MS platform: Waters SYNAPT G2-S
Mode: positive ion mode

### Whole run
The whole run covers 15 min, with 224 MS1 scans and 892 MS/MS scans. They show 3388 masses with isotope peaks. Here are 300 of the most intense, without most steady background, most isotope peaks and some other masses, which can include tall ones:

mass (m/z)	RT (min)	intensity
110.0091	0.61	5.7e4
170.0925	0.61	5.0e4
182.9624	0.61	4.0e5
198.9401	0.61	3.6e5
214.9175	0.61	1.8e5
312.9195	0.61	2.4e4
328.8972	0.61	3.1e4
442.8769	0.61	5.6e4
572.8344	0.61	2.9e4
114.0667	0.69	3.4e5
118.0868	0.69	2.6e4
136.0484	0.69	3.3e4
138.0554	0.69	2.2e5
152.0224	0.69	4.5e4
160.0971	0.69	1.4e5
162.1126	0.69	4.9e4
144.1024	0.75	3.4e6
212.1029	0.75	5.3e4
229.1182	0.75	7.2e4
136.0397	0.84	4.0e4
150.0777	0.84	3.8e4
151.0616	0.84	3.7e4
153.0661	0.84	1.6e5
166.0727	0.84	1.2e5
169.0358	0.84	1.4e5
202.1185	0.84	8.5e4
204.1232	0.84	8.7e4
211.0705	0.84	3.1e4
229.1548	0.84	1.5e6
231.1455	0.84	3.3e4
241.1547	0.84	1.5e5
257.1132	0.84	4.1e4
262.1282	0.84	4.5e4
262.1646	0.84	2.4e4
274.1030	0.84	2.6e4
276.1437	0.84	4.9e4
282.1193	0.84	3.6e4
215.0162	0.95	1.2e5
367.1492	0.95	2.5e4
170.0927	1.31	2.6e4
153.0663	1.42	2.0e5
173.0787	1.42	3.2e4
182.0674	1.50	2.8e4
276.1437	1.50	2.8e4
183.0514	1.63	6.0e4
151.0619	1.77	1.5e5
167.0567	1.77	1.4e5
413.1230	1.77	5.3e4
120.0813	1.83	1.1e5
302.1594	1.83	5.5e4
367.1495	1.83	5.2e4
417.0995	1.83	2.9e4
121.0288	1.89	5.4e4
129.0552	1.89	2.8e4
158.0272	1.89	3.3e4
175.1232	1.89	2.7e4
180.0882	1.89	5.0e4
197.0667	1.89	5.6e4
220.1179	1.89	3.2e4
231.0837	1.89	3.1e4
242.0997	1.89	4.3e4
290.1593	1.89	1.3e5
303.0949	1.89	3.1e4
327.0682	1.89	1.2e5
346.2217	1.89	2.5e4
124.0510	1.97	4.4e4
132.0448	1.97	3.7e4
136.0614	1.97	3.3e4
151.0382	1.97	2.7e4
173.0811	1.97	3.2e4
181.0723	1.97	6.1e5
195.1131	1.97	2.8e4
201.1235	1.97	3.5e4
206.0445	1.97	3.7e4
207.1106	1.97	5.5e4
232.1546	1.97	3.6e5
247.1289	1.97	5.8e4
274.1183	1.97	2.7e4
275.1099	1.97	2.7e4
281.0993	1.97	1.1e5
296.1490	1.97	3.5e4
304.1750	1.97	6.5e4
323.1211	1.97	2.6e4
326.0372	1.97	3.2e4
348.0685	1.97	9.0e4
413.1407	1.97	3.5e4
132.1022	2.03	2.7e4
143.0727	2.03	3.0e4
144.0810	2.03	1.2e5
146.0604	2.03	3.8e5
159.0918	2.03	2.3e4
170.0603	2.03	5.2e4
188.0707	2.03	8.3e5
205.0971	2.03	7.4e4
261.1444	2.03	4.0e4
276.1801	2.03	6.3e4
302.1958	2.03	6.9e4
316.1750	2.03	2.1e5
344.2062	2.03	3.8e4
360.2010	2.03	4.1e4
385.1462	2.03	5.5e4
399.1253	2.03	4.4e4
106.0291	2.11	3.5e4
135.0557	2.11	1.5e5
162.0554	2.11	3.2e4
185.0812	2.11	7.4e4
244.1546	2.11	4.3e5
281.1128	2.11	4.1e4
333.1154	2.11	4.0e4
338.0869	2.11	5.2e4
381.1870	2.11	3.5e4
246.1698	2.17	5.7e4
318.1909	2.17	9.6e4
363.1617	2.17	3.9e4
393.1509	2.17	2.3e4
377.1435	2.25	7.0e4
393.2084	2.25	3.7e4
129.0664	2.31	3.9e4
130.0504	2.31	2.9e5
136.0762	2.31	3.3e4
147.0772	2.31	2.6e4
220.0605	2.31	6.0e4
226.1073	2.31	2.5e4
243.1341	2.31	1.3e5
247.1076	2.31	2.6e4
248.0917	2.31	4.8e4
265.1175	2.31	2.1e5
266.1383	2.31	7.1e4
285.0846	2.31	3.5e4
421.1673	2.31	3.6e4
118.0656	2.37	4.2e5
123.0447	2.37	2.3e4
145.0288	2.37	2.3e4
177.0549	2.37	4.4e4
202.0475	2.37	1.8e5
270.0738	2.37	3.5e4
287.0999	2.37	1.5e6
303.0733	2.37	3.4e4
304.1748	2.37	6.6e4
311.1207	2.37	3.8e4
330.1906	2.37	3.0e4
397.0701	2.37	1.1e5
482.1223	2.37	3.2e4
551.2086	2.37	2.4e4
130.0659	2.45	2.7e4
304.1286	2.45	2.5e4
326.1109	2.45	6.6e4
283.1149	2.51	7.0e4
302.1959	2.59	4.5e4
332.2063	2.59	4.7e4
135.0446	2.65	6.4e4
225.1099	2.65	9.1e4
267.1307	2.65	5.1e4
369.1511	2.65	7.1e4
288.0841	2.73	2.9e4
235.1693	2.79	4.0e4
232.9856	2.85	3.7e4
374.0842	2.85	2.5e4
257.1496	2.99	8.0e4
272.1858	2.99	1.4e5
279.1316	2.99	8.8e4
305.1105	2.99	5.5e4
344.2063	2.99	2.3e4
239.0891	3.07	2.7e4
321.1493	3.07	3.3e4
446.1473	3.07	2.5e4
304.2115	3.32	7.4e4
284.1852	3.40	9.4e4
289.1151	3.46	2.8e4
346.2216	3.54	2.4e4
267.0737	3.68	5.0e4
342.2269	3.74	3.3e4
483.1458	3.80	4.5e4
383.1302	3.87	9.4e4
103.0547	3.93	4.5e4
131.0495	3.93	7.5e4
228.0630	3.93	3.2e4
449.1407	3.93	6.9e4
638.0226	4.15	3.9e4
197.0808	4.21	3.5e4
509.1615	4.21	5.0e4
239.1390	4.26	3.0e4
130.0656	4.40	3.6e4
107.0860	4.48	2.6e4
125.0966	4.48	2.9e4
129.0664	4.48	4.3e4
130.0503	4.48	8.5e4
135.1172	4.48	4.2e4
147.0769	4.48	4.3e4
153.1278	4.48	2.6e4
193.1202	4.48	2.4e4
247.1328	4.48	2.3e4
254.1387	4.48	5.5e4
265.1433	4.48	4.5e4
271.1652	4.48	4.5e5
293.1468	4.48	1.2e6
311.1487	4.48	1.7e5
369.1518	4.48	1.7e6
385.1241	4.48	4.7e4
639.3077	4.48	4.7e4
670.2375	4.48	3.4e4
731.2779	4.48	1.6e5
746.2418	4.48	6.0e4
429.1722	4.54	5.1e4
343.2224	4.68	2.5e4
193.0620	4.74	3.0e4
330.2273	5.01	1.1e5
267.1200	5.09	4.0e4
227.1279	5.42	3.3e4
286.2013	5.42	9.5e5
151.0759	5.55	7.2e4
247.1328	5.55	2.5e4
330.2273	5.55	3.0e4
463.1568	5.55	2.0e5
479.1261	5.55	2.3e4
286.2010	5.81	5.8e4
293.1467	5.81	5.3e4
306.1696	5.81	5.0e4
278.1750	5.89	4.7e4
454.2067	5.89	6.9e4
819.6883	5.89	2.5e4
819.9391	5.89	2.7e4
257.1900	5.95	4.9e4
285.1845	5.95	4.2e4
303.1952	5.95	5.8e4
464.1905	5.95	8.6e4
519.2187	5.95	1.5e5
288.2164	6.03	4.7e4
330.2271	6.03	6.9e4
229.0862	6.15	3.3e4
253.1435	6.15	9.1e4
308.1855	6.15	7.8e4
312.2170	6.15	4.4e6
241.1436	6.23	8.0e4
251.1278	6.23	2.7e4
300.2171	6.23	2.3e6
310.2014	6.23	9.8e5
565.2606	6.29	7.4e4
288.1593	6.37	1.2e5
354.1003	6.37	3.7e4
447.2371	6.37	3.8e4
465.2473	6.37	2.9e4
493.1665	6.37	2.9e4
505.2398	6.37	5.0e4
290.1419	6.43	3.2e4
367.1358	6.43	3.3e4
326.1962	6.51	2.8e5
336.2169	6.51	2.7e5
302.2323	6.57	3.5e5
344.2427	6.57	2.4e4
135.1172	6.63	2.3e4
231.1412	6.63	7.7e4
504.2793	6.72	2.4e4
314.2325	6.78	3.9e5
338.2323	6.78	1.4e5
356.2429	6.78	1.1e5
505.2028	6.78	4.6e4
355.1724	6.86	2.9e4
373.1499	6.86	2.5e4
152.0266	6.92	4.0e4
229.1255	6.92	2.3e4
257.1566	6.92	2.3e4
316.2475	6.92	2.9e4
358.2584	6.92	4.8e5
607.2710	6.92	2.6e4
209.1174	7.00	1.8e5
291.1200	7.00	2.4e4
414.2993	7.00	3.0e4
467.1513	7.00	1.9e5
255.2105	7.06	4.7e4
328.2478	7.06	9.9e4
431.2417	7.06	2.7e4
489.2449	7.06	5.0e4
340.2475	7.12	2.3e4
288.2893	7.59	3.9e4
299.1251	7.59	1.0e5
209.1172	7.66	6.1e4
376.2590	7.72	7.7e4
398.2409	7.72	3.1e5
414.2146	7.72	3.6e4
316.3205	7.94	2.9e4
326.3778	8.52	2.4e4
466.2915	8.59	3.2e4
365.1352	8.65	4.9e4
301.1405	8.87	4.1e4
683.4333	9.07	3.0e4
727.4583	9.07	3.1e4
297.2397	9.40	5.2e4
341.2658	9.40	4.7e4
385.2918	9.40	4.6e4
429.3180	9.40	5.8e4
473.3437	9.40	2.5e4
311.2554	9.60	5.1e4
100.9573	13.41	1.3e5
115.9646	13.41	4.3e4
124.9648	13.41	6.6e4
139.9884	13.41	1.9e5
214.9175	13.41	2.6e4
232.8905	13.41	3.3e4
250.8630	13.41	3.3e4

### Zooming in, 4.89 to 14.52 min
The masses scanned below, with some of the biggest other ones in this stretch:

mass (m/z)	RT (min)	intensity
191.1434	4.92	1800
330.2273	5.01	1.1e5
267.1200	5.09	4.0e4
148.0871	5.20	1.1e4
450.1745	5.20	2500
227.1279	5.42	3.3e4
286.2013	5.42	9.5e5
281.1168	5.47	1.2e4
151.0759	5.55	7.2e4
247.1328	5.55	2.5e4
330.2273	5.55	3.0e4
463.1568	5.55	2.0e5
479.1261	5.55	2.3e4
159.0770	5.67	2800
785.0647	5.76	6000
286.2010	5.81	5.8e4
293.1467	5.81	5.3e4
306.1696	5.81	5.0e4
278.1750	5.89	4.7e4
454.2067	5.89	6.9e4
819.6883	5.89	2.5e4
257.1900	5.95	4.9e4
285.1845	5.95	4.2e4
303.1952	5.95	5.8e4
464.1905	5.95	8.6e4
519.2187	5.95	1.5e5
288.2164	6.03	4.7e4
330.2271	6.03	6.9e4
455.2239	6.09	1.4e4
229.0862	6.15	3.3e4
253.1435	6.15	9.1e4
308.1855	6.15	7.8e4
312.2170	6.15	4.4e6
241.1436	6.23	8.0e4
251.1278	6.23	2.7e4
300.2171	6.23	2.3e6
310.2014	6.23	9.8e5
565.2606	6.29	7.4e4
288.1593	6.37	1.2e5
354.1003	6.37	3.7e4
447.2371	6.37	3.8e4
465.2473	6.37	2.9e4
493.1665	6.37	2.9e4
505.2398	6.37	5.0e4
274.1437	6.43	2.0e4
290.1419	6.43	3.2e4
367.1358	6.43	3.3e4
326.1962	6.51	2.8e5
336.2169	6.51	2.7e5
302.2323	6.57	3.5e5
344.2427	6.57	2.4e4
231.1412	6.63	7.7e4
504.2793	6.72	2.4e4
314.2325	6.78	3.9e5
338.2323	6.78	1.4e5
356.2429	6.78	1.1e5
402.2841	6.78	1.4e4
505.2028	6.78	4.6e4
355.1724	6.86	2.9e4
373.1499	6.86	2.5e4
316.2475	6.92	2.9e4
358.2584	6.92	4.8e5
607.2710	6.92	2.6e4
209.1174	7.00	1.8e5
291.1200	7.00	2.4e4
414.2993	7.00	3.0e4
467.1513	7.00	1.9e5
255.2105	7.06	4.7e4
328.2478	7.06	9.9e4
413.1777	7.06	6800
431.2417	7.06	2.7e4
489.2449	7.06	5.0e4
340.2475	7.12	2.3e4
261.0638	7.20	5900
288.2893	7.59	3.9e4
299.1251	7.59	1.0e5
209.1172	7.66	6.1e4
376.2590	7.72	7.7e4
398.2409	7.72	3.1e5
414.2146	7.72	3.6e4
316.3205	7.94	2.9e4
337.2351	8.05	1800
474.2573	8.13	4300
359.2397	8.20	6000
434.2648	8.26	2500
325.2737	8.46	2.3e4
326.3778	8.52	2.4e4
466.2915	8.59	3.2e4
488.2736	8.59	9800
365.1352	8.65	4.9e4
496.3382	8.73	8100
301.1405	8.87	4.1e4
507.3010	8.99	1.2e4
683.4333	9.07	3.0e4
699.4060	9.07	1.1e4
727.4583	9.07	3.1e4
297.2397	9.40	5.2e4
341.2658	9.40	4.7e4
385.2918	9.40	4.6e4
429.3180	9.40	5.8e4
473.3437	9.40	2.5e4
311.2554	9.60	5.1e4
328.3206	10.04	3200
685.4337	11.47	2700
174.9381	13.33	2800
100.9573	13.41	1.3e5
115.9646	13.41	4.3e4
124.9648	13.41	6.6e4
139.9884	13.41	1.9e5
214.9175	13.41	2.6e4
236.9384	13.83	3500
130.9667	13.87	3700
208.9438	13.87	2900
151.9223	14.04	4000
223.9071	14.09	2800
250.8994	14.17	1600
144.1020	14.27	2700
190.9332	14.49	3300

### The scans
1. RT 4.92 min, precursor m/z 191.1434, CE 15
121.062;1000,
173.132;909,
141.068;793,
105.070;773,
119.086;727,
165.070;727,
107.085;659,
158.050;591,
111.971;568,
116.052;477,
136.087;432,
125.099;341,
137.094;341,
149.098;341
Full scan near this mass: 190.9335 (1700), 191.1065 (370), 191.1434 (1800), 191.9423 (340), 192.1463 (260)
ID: Tentative composition C13H19O+. Much of the strong signal is not assigned to this ion. The spectrum may be mixed.

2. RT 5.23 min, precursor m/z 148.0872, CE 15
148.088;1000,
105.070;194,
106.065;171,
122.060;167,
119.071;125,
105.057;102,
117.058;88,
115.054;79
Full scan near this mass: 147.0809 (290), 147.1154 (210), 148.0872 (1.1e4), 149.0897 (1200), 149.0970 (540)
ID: Tentative composition C8H10N3+.

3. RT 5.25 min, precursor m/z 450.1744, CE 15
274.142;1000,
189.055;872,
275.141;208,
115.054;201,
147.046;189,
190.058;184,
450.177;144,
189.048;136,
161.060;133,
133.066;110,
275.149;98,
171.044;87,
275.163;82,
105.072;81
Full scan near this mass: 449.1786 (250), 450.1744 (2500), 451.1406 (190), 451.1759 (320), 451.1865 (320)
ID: Likely formula C22H27NO9 ([M+H]+, ion C22H28NO9+). Likely class: Organooxygen compounds.
Fragment ions: 450.177 = C22H28NO9+ precursor; 275.163 = C17H23O3+; 274.142 = C16H20NO3+; 189.055 = C11H9O3+; 171.044 = C11H7O2+; 161.060 = C10H9O2+; 133.066 = C9H9O+; 115.054 = C9H7+
Possible structures for C22H27NO9 [M+H]+ (probability): 0.17 O=C(O)C1OC(Oc2cc(C=CC=CC(=O)N3CCCCC3)ccc2O)C(O)C(O)C1O; 0.06 O=C(O)C1OC(Oc2ccc(C=CC=CC(=O)N3CCCCC3)cc2O)C(O)C(O)C1O (in silico); 0.77 something else

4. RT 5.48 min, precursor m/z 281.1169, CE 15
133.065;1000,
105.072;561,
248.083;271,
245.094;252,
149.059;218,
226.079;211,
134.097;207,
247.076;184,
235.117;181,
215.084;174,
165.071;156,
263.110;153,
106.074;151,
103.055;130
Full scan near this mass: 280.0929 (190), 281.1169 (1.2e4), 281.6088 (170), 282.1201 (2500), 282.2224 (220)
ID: Composition C18H17O3+; not identified further.
Fragment ions: 247.076 = C17H11O2+; 215.084 = C17H11+; 165.071 = C13H9+; 149.059 = C9H9O2+; 133.065 = C9H9O+; 103.055 = C8H7+
Possible structures for C18H18O4 [M+H-H2O]+ (probability): 0.25 Enterolactone, O=C1OCC(Cc2cccc(O)c2)C1Cc1cccc(O)c1; 0.75 something else

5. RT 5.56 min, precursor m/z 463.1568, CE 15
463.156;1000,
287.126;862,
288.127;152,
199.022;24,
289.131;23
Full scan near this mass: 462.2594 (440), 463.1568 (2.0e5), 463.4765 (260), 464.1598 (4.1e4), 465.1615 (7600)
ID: Likely formula C21H28O10 ([M+Na]+, ion C21H28NaO10+).
Fragment ions: 463.156 = C21H28NaO10+ precursor; 287.126 = C15H20NaO4+
Possible structures for C21H28O10 [M+Na]+ (probability): 0.44 gamma-CEHC glucuronide, Cc1c(OC2OC(C(=O)O)C(O)C(O)C2O)cc2c(c1C)OC(C)(CCC(=O)O)CC2; 0.56 something else

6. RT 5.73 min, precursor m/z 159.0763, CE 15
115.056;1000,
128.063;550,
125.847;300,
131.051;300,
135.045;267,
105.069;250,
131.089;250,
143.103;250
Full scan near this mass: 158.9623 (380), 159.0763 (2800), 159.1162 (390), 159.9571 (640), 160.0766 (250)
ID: Tentative composition C6H11N2O3+. Much of the strong signal is not assigned to this ion. The spectrum may be mixed.

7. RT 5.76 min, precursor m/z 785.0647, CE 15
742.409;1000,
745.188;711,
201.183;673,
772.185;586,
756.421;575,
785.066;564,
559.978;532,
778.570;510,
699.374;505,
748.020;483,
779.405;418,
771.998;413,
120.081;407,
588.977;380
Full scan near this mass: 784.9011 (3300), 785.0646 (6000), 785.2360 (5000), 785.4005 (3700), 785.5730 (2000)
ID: Small ions: 120.081 C8H10N+. The spectrum may be mixed.

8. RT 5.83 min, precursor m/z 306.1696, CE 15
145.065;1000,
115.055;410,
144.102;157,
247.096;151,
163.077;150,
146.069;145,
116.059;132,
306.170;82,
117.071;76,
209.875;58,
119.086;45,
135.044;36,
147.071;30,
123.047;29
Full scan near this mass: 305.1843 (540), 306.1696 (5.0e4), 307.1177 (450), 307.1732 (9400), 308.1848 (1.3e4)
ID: Composition C17H24NO4+; not identified further.
Fragment ions: 306.170 = C17H24NO4+ precursor; 247.096 = C14H15O4+ (loss of C3H9N); 163.077 = C10H11O2+; 145.065 = C10H9O+; 144.102 = C7H14NO2+; 119.086 = C9H11+; 117.071 = C9H9+; 115.055 = C9H7+

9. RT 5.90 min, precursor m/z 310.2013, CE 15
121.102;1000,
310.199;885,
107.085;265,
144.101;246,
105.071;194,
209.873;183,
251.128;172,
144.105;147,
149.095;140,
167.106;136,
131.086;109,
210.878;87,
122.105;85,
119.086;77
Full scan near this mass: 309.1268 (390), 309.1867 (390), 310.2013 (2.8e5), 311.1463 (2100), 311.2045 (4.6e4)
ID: Composition C17H28NO4+; not identified further. Likely class: Fatty Acyls.
Fragment ions: 310.199 = C17H28NO4+ precursor; 251.128 = C14H19O4+ (loss of C3H9N); 167.106 = C10H15O2+; 149.095 = C10H13O+; 144.101 = C7H14NO2+; 131.086 = C10H11+; 121.102 = C9H13+; 119.086 = C9H11+; 107.085 = C8H11+; 105.071 = C8H9+

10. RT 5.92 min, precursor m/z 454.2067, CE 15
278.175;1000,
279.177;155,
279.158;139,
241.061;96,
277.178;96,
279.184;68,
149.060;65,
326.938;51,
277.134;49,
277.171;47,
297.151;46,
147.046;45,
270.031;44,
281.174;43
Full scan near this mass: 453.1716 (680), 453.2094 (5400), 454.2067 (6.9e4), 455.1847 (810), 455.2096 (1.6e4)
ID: Likely formula C22H31NO9 ([M+H]+, ion C22H32NO9+). A better scan would help confirm this.
Fragment ions: 297.151 = C19H21O3+; 281.174 = C16H25O4+; 279.158 = C16H23O4+; 278.175 = C16H24NO3+; 277.178 = C17H25O3+; 149.060 = C9H9O2+
Possible structures for C22H31NO9 [M+H]+ (probability): 0.07 O=C(O)C1OC(Oc2cc(CCCCC(=O)N3CCCCC3)ccc2O)C(O)C(O)C1O (in silico); 0.07 O=C(O)C1OC(Oc2ccc(CCCCC(=O)N3CCCCC3)cc2O)C(O)C(O)C1O (in silico); 0.86 something else

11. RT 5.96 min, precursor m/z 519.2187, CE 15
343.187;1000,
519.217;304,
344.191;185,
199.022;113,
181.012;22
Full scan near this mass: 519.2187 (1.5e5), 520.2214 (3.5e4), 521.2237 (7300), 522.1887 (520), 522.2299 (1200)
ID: Likely formula C25H36O10 ([M+Na]+, ion C25H36NaO10+).
Fragment ions: 519.217 = C25H36NaO10+ precursor; 343.187 = C19H28NaO4+; 199.022 = C6H8NaO6+

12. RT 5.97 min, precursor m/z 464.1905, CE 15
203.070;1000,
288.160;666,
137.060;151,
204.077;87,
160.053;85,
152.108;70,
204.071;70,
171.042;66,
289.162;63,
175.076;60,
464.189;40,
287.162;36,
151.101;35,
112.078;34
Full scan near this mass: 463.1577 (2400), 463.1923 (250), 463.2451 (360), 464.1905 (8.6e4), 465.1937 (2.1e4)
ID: Likely formula C23H29NO9 ([M+H]+, ion C23H30NO9+). Likely class: Organooxygen compounds.
Fragment ions: 464.189 = C23H30NO9+ precursor; 288.160 = C17H22NO3+; 203.070 = C12H11O3+; 175.076 = C11H11O2+; 152.108 = C9H14NO+; 137.060 = C8H9O2+
Possible structures for C23H29NO9 [M+H]+ (probability): 0.21 COc1cc(C=CC=CC(=O)N2CCCCC2)ccc1OC1OC(C(=O)O)C(O)C(O)C1O (in silico); 0.03 COc1ccc(C=CC=CC(=O)N2CCCCC2)cc1OC1OC(C(=O)O)C(O)C(O)C1O (in silico); 0.76 something else

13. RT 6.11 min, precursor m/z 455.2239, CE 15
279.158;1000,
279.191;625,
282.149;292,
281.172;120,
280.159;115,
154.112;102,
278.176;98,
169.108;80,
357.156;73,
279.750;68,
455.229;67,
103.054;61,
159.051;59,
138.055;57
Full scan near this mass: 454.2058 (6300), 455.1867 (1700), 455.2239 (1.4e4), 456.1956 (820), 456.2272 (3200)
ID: Likely formula C21H36O9 ([M+Na]+, ion C21H36NaO9+). A better scan would help confirm this.
Fragment ions: 455.229 = C21H36NaO9+ precursor; 357.156 = C17H25O8+; 281.172 = C14H26NaO4+; 279.191 = C15H28NaO3+; 103.054 = C8H7+

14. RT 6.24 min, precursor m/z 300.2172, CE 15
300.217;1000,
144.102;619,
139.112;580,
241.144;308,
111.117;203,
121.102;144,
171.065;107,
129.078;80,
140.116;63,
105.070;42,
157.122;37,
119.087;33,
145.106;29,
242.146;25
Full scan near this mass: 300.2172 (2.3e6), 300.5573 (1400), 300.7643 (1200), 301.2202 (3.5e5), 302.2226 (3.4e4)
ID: Composition C16H30NO4+; not identified further. Likely class: Fatty Acyls.
Fragment ions: 300.217 = C16H30NO4+ precursor; 241.144 = C13H21O4+ (loss of C3H9N); 171.065 = C8H11O4+; 157.122 = C9H17O2+; 144.102 = C7H14NO2+; 139.112 = C9H15O+; 121.102 = C9H13+; 111.117 = C8H15+; 105.070 = C8H9+

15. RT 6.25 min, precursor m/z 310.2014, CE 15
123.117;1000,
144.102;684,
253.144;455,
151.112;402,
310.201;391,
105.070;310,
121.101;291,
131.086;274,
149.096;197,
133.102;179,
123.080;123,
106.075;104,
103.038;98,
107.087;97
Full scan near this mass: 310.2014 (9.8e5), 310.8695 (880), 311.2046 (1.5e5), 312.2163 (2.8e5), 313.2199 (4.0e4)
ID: Composition C17H28NO4+; not identified further.
Fragment ions: 310.201 = C17H28NO4+ precursor; 253.144 = C14H21O4+ (loss of C3H7N); 151.112 = C10H15O+; 149.096 = C10H13O+; 144.102 = C7H14NO2+; 133.102 = C10H13+; 131.086 = C10H11+; 123.117 = C9H15+; 123.080 = C8H11O+; 121.101 = C9H13+; 107.087 = C8H11+; 105.070 = C8H9+; 103.038 = C4H7O3+

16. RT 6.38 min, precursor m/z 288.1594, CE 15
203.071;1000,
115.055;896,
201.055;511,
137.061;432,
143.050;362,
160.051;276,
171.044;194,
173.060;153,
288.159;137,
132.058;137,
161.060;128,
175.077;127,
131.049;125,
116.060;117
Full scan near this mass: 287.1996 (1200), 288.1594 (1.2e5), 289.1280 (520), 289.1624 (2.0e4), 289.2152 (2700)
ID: Composition C17H22NO3+; not identified further. Likely class: Phenols.
Fragment ions: 288.159 = C17H22NO3+ precursor; 203.071 = C12H11O3+ (loss of C5H11N); 201.055 = C12H9O3+ (loss of C5H13N); 175.077 = C11H11O2+; 173.060 = C11H9O2+; 171.044 = C11H7O2+; 161.060 = C10H9O2+; 143.050 = C10H7O+; 137.061 = C8H9O2+; 131.049 = C9H7O+; 115.055 = C9H7+

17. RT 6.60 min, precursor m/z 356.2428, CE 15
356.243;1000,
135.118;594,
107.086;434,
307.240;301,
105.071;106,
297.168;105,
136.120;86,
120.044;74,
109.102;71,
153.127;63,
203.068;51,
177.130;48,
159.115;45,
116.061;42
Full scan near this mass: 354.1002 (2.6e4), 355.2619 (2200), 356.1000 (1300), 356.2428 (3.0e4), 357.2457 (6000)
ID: Composition C19H34NO5+; not identified further. This ion alone may not settle the call.
Fragment ions: 356.243 = C19H34NO5+ precursor; 297.168 = C16H25O5+ (loss of C3H9N); 153.127 = C10H17O+; 135.118 = C10H15+; 120.044 = C7H6NO+; 109.102 = C8H13+; 107.086 = C8H11+

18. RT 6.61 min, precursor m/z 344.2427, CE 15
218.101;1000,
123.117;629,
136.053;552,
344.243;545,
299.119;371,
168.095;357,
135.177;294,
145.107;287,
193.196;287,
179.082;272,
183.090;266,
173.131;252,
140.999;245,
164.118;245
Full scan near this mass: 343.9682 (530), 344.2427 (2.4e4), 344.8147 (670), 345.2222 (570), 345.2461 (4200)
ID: Small ions: 123.117 C9H15+.

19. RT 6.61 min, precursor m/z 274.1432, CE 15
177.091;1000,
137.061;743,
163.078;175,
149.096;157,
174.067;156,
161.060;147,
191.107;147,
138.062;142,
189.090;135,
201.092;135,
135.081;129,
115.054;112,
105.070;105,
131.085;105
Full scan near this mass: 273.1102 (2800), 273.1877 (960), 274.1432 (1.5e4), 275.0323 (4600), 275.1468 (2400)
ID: Composition C16H20NO3+; not identified further.
Fragment ions: 201.092 = C13H13O2+ (loss of C3H7NO); 191.107 = C12H15O2+ (loss of C4H5NO); 189.090 = C12H13O2+ (loss of C4H7NO); 177.091 = C11H13O2+ (loss of C5H7NO); 161.060 = C10H9O2+; 149.096 = C10H13O+; 137.061 = C8H9O2+; 135.081 = C9H11O+; 131.085 = C10H11+; 115.054 = C9H7+; 105.070 = C8H9+

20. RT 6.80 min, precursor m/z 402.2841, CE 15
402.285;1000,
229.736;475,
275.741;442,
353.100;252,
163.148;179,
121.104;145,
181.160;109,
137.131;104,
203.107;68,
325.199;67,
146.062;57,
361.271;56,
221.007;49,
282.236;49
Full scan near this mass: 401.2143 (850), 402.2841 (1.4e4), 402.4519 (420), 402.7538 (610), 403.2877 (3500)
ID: Small ions: 163.148 C12H19+.

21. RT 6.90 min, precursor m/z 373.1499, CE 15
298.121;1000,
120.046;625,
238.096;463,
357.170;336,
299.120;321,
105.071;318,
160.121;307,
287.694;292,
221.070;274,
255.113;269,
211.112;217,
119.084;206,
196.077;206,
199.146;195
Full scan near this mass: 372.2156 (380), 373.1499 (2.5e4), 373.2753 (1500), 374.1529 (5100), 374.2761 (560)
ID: Not annotated.

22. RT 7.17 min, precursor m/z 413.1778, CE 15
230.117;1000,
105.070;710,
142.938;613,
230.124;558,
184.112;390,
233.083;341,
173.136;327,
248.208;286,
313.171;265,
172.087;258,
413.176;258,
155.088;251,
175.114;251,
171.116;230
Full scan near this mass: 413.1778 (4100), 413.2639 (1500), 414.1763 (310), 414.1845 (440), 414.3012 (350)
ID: Small ions: 105.070 C8H9+.

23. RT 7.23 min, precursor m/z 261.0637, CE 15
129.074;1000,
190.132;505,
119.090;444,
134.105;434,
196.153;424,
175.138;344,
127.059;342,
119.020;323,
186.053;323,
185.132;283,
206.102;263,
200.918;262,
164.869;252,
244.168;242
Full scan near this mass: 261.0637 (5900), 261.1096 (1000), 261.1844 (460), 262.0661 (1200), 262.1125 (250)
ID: Unknown.

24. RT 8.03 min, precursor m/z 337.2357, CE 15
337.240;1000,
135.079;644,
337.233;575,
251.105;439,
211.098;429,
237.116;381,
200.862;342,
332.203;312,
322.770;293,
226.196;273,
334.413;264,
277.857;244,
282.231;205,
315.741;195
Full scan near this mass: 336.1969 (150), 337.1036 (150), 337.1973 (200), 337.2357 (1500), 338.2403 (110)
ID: Unknown. The spectrum may be mixed.

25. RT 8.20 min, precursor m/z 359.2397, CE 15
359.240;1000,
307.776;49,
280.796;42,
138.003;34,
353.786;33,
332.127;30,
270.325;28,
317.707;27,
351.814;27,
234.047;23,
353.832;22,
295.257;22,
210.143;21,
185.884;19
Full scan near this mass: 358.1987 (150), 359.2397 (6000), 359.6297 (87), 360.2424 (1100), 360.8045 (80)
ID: No annotation.

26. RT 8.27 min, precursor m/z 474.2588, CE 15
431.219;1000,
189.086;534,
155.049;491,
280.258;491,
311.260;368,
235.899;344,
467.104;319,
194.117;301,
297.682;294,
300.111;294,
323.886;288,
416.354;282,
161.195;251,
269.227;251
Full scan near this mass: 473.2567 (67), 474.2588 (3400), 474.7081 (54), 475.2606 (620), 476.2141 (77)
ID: Composition C21H42NNaO7P+; not identified further. This ion alone may not settle the call. Much of the strong signal is not assigned to this ion.

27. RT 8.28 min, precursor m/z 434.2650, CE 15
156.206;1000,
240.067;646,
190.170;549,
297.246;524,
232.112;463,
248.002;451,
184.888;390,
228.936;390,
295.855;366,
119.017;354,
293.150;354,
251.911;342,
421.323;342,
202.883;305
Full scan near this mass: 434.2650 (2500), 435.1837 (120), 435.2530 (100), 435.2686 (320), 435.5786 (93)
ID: Tentative composition C21H41NO6P+. This ion alone may not settle the call. Much of the strong signal is not assigned to this ion.

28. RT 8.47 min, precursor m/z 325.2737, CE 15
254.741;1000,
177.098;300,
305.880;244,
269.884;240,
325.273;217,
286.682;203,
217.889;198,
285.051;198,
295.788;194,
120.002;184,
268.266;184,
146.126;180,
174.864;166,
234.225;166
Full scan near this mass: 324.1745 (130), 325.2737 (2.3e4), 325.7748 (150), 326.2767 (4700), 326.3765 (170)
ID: Unknown.

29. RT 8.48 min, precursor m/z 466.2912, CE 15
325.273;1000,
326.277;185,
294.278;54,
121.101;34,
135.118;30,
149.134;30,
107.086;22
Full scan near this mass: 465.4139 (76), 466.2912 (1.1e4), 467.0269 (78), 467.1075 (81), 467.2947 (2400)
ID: Fragments are those of a lysophosphatidylethanolamine. Mass fits LPE 17:1, C22H44NO7P, as [M+H]+. Double-bond position and branching are not determined.
Fragment ions: 325.273 = C20H37O3+; 294.278 = C19H36NO+

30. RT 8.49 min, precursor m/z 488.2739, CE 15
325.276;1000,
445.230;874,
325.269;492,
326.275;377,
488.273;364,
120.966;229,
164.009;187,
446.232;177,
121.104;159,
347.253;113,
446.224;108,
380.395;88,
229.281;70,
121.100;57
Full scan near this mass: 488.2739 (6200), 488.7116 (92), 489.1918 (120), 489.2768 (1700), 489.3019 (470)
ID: Elutes with scan 29, and together they fit one molecule, C22H44NO7P, as [M+H]+ there and [M+Na]+ here. Likely the lipid LPE 17:1 (C22H44NO7P, [M+Na]+).
Fragment ions: 488.273 = C22H44NNaO7P+ precursor; 445.230 = C20H39NaO7P+ (loss of C2H5N); 325.276 = C20H37O3+; 325.269 = C18H38NaO3+; 164.009 = C2H8NNaO4P+

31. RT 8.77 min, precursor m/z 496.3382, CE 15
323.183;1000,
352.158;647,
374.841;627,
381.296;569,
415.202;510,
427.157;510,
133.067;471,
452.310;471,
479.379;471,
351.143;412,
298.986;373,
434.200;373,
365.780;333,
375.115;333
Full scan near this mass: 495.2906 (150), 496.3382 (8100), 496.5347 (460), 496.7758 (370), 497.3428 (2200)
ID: Composition C24H51NO7P+; not identified further. A better scan would help confirm this. Much of the strong signal is not assigned to this ion.

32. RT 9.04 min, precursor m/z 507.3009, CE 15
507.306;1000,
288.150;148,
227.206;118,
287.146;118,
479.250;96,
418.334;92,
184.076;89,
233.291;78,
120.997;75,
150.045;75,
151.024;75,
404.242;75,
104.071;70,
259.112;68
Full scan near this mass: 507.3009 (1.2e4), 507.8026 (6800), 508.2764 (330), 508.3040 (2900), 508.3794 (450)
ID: Small ions: 104.071 C4H10NO2+.

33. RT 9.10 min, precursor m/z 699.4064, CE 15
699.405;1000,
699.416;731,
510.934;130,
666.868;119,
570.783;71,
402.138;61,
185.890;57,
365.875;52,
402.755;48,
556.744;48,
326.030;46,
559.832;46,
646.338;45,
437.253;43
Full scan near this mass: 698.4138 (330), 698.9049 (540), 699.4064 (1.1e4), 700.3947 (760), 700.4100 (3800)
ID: Composition C35H64KO11+; not identified further. This ion alone may not settle the call.

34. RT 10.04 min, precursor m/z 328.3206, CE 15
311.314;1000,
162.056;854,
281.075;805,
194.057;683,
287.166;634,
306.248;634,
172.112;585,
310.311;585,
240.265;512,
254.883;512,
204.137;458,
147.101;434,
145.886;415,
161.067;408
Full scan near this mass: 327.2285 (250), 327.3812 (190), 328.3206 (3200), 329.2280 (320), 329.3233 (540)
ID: Tentative composition C20H42NO2+. A better scan would help confirm this. Much of the strong signal is not assigned to this ion.

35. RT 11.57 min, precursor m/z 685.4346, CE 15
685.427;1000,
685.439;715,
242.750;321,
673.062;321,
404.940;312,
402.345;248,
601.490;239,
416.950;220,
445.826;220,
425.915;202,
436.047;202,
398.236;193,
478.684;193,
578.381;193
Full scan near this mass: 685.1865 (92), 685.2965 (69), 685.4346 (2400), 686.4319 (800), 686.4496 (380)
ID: Tentative composition C42H63NaO4P+. This ion alone may not settle the call. Much of the strong signal is not assigned to this ion.

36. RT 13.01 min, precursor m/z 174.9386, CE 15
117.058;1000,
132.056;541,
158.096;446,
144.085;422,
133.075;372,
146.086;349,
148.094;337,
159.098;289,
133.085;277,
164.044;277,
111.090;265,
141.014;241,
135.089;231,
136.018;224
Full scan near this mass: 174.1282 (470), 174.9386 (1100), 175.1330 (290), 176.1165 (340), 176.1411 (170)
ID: Not annotated. The spectrum may be mixed.

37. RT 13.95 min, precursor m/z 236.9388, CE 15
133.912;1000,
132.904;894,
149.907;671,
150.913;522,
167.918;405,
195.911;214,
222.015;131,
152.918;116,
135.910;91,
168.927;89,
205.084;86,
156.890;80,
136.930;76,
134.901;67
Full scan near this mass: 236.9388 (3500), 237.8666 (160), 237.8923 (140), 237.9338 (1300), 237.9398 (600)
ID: Reads as inorganic or metal-containing ion.

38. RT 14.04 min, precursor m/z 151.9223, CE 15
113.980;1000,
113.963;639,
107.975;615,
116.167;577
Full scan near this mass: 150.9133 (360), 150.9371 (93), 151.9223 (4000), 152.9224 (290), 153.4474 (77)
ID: Reads as inorganic or metal-containing ion. A better scan would help confirm this.

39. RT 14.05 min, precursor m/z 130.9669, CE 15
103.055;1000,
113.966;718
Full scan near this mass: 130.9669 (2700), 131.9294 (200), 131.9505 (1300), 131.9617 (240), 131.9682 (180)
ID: Reads as inorganic or metal-containing ion. A better scan would help confirm this.

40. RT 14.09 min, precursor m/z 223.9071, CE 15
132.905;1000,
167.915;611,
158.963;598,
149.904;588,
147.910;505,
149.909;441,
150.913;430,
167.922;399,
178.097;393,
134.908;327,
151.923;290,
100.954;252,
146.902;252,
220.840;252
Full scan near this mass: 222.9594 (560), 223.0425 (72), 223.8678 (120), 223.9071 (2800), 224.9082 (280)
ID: Reads as inorganic or metal-containing ion. A better scan would help confirm this.

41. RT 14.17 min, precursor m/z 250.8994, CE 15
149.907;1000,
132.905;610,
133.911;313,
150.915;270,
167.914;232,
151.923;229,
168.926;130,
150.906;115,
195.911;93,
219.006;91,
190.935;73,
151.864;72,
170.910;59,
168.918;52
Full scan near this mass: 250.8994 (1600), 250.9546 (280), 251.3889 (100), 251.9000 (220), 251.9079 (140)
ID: Reads as inorganic or metal-containing ion.

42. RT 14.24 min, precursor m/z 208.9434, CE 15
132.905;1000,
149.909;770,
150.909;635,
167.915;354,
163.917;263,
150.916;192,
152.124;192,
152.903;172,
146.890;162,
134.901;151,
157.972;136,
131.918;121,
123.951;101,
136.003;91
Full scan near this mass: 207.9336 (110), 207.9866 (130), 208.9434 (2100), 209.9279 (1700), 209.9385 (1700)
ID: Reads as inorganic or metal-containing ion.

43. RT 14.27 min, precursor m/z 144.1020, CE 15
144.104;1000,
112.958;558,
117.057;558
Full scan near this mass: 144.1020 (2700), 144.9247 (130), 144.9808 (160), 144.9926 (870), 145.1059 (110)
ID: Composition C7H14NO2+; not identified further. A better scan would help confirm this.

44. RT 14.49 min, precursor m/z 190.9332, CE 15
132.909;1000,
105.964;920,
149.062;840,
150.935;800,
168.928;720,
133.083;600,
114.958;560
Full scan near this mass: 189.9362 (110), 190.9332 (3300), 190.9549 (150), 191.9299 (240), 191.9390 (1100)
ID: Reads as inorganic or metal-containing ion. A better scan would help confirm this.

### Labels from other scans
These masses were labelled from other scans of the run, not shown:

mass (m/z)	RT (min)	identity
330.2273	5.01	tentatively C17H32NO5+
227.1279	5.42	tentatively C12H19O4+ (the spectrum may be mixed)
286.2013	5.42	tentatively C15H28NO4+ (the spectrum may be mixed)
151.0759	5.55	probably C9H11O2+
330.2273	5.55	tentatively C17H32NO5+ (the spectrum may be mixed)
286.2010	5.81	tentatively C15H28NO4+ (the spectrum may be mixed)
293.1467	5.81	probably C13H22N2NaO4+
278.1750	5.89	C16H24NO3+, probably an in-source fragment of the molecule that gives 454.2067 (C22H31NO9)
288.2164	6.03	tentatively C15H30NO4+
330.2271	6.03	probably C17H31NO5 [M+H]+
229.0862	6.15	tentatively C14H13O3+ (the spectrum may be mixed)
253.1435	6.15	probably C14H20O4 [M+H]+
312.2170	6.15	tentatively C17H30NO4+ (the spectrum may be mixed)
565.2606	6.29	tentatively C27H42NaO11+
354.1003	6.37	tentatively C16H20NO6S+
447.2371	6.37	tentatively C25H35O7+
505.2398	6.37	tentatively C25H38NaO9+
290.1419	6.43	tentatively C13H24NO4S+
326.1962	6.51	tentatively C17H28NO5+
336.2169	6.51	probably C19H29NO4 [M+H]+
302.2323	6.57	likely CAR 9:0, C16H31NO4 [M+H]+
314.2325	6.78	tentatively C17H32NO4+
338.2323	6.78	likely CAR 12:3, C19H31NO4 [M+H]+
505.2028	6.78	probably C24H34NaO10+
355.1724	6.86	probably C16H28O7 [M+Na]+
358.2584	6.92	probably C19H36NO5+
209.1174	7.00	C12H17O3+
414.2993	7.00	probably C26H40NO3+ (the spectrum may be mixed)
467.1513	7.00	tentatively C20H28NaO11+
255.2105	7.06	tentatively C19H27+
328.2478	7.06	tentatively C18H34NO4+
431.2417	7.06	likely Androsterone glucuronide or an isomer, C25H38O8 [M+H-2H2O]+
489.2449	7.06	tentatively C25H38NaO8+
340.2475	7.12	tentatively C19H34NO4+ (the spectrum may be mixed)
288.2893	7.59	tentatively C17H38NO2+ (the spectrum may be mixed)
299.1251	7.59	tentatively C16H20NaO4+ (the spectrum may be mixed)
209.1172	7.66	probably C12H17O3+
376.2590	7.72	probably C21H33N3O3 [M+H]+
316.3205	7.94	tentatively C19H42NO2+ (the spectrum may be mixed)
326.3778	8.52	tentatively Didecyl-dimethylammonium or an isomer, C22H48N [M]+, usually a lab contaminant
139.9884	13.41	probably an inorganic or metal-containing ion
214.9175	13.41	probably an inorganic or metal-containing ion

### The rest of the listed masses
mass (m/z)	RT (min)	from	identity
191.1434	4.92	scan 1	tentatively C13H19O+ (the spectrum may be mixed)
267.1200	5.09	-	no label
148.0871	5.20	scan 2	tentatively C8H10N3+
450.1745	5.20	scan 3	probably C22H27NO9 [M+H]+
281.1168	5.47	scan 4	C18H17O3+
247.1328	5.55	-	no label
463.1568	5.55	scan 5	probably C21H28O10 [M+Na]+
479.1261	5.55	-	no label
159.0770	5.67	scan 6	tentatively C6H11N2O3+ (the spectrum may be mixed)
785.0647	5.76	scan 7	no label
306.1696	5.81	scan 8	C17H24NO4+
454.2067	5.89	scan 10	probably C22H31NO9 [M+H]+
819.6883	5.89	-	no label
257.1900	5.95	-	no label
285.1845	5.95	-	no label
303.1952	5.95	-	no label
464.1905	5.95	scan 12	probably C23H29NO9 [M+H]+
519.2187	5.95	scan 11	probably C25H36O10 [M+Na]+
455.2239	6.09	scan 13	probably C21H36O9 [M+Na]+
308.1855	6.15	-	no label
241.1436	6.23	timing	probably an in-source fragment of the molecule that gives 300.2171 (C16H30NO4+)
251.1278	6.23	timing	probably an in-source fragment of the molecule that gives 310.2014 (C17H28NO4+)
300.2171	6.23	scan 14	C16H30NO4+
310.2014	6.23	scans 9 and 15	C17H28NO4+
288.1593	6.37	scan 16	C17H22NO3+
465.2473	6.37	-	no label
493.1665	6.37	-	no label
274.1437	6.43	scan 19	C16H20NO3+
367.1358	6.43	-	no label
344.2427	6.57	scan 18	no label
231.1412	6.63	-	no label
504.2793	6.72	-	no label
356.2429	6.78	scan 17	probably C19H34NO5+
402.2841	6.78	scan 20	no label
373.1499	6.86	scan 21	no label
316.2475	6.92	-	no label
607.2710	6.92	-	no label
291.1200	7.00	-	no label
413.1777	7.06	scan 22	no label
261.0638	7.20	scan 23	no label
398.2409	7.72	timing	probably [M+Na]+ of the molecule that gives 376.2590 (C21H33N3O3)
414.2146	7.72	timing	probably [M+K]+ of the molecule that gives 376.2590 (C21H33N3O3)
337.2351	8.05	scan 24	no label
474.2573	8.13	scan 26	probably C21H42NNaO7P+ (the spectrum may be mixed)
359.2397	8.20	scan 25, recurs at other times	no label (perhaps background, or a peak's tail)
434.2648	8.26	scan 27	tentatively C21H41NO6P+ (the spectrum may be mixed)
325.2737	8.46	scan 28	no label
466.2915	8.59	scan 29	LPE 17:1, C22H44NO7P [M+H]+
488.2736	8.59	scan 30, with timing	probably [M+Na]+ of the molecule that gives 466.2915 (LPE 17:1)
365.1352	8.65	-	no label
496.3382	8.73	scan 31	probably C24H51NO7P+ (the spectrum may be mixed)
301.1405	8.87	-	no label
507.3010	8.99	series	probably a PEG-type polymer or detergent, one of a series 44.026 Da apart in neutral mass
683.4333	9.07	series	probably a PEG-type polymer or detergent, one of a series 44.026 Da apart in neutral mass
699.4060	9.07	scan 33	probably C35H64KO11+
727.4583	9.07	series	probably a PEG-type polymer or detergent, one of a series 44.026 Da apart in neutral mass
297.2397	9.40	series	probably a PEG-type polymer or detergent, one of a series 44.026 Da apart in neutral mass
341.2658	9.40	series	probably a PEG-type polymer or detergent, one of a series 44.026 Da apart in neutral mass
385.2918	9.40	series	probably a PEG-type polymer or detergent, one of a series 44.026 Da apart in neutral mass
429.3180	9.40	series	probably a PEG-type polymer or detergent, one of a series 44.026 Da apart in neutral mass
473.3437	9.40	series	probably a PEG-type polymer or detergent, one of a series 44.026 Da apart in neutral mass
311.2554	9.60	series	probably a PEG-type polymer or detergent, one of a series 44.026 Da apart in neutral mass
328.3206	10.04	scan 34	tentatively C20H42NO2+ (the spectrum may be mixed)
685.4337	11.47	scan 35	tentatively C42H63NaO4P+ (the spectrum may be mixed)
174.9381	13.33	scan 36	no label
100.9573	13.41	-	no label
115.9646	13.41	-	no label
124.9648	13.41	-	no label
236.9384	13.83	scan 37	probably an inorganic or metal-containing ion
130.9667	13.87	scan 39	probably an inorganic or metal-containing ion
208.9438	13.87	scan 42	probably an inorganic or metal-containing ion
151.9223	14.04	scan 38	probably an inorganic or metal-containing ion
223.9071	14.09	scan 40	probably an inorganic or metal-containing ion
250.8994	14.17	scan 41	probably an inorganic or metal-containing ion
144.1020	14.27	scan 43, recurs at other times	probably C7H14NO2+ (perhaps background, or a peak's tail)
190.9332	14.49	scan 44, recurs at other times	probably an inorganic or metal-containing ion (perhaps background, or a peak's tail)

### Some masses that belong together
- At 5.89 min, 2 masses probably come from one molecule, C22H31NO9: 454.2067 [M+H]+ and 278.1750 fragment.
- At 7.72 min, 3 masses probably come from one molecule, C21H33N3O3: 376.2590 [M+H]+, 398.2409 [M+Na]+ and 414.2146 [M+K]+.
- At 8.59 min, 2 masses probably come from one molecule, LPE 17:1 (C22H44NO7P): 466.2915 [M+H]+ and 488.2736 [M+Na]+.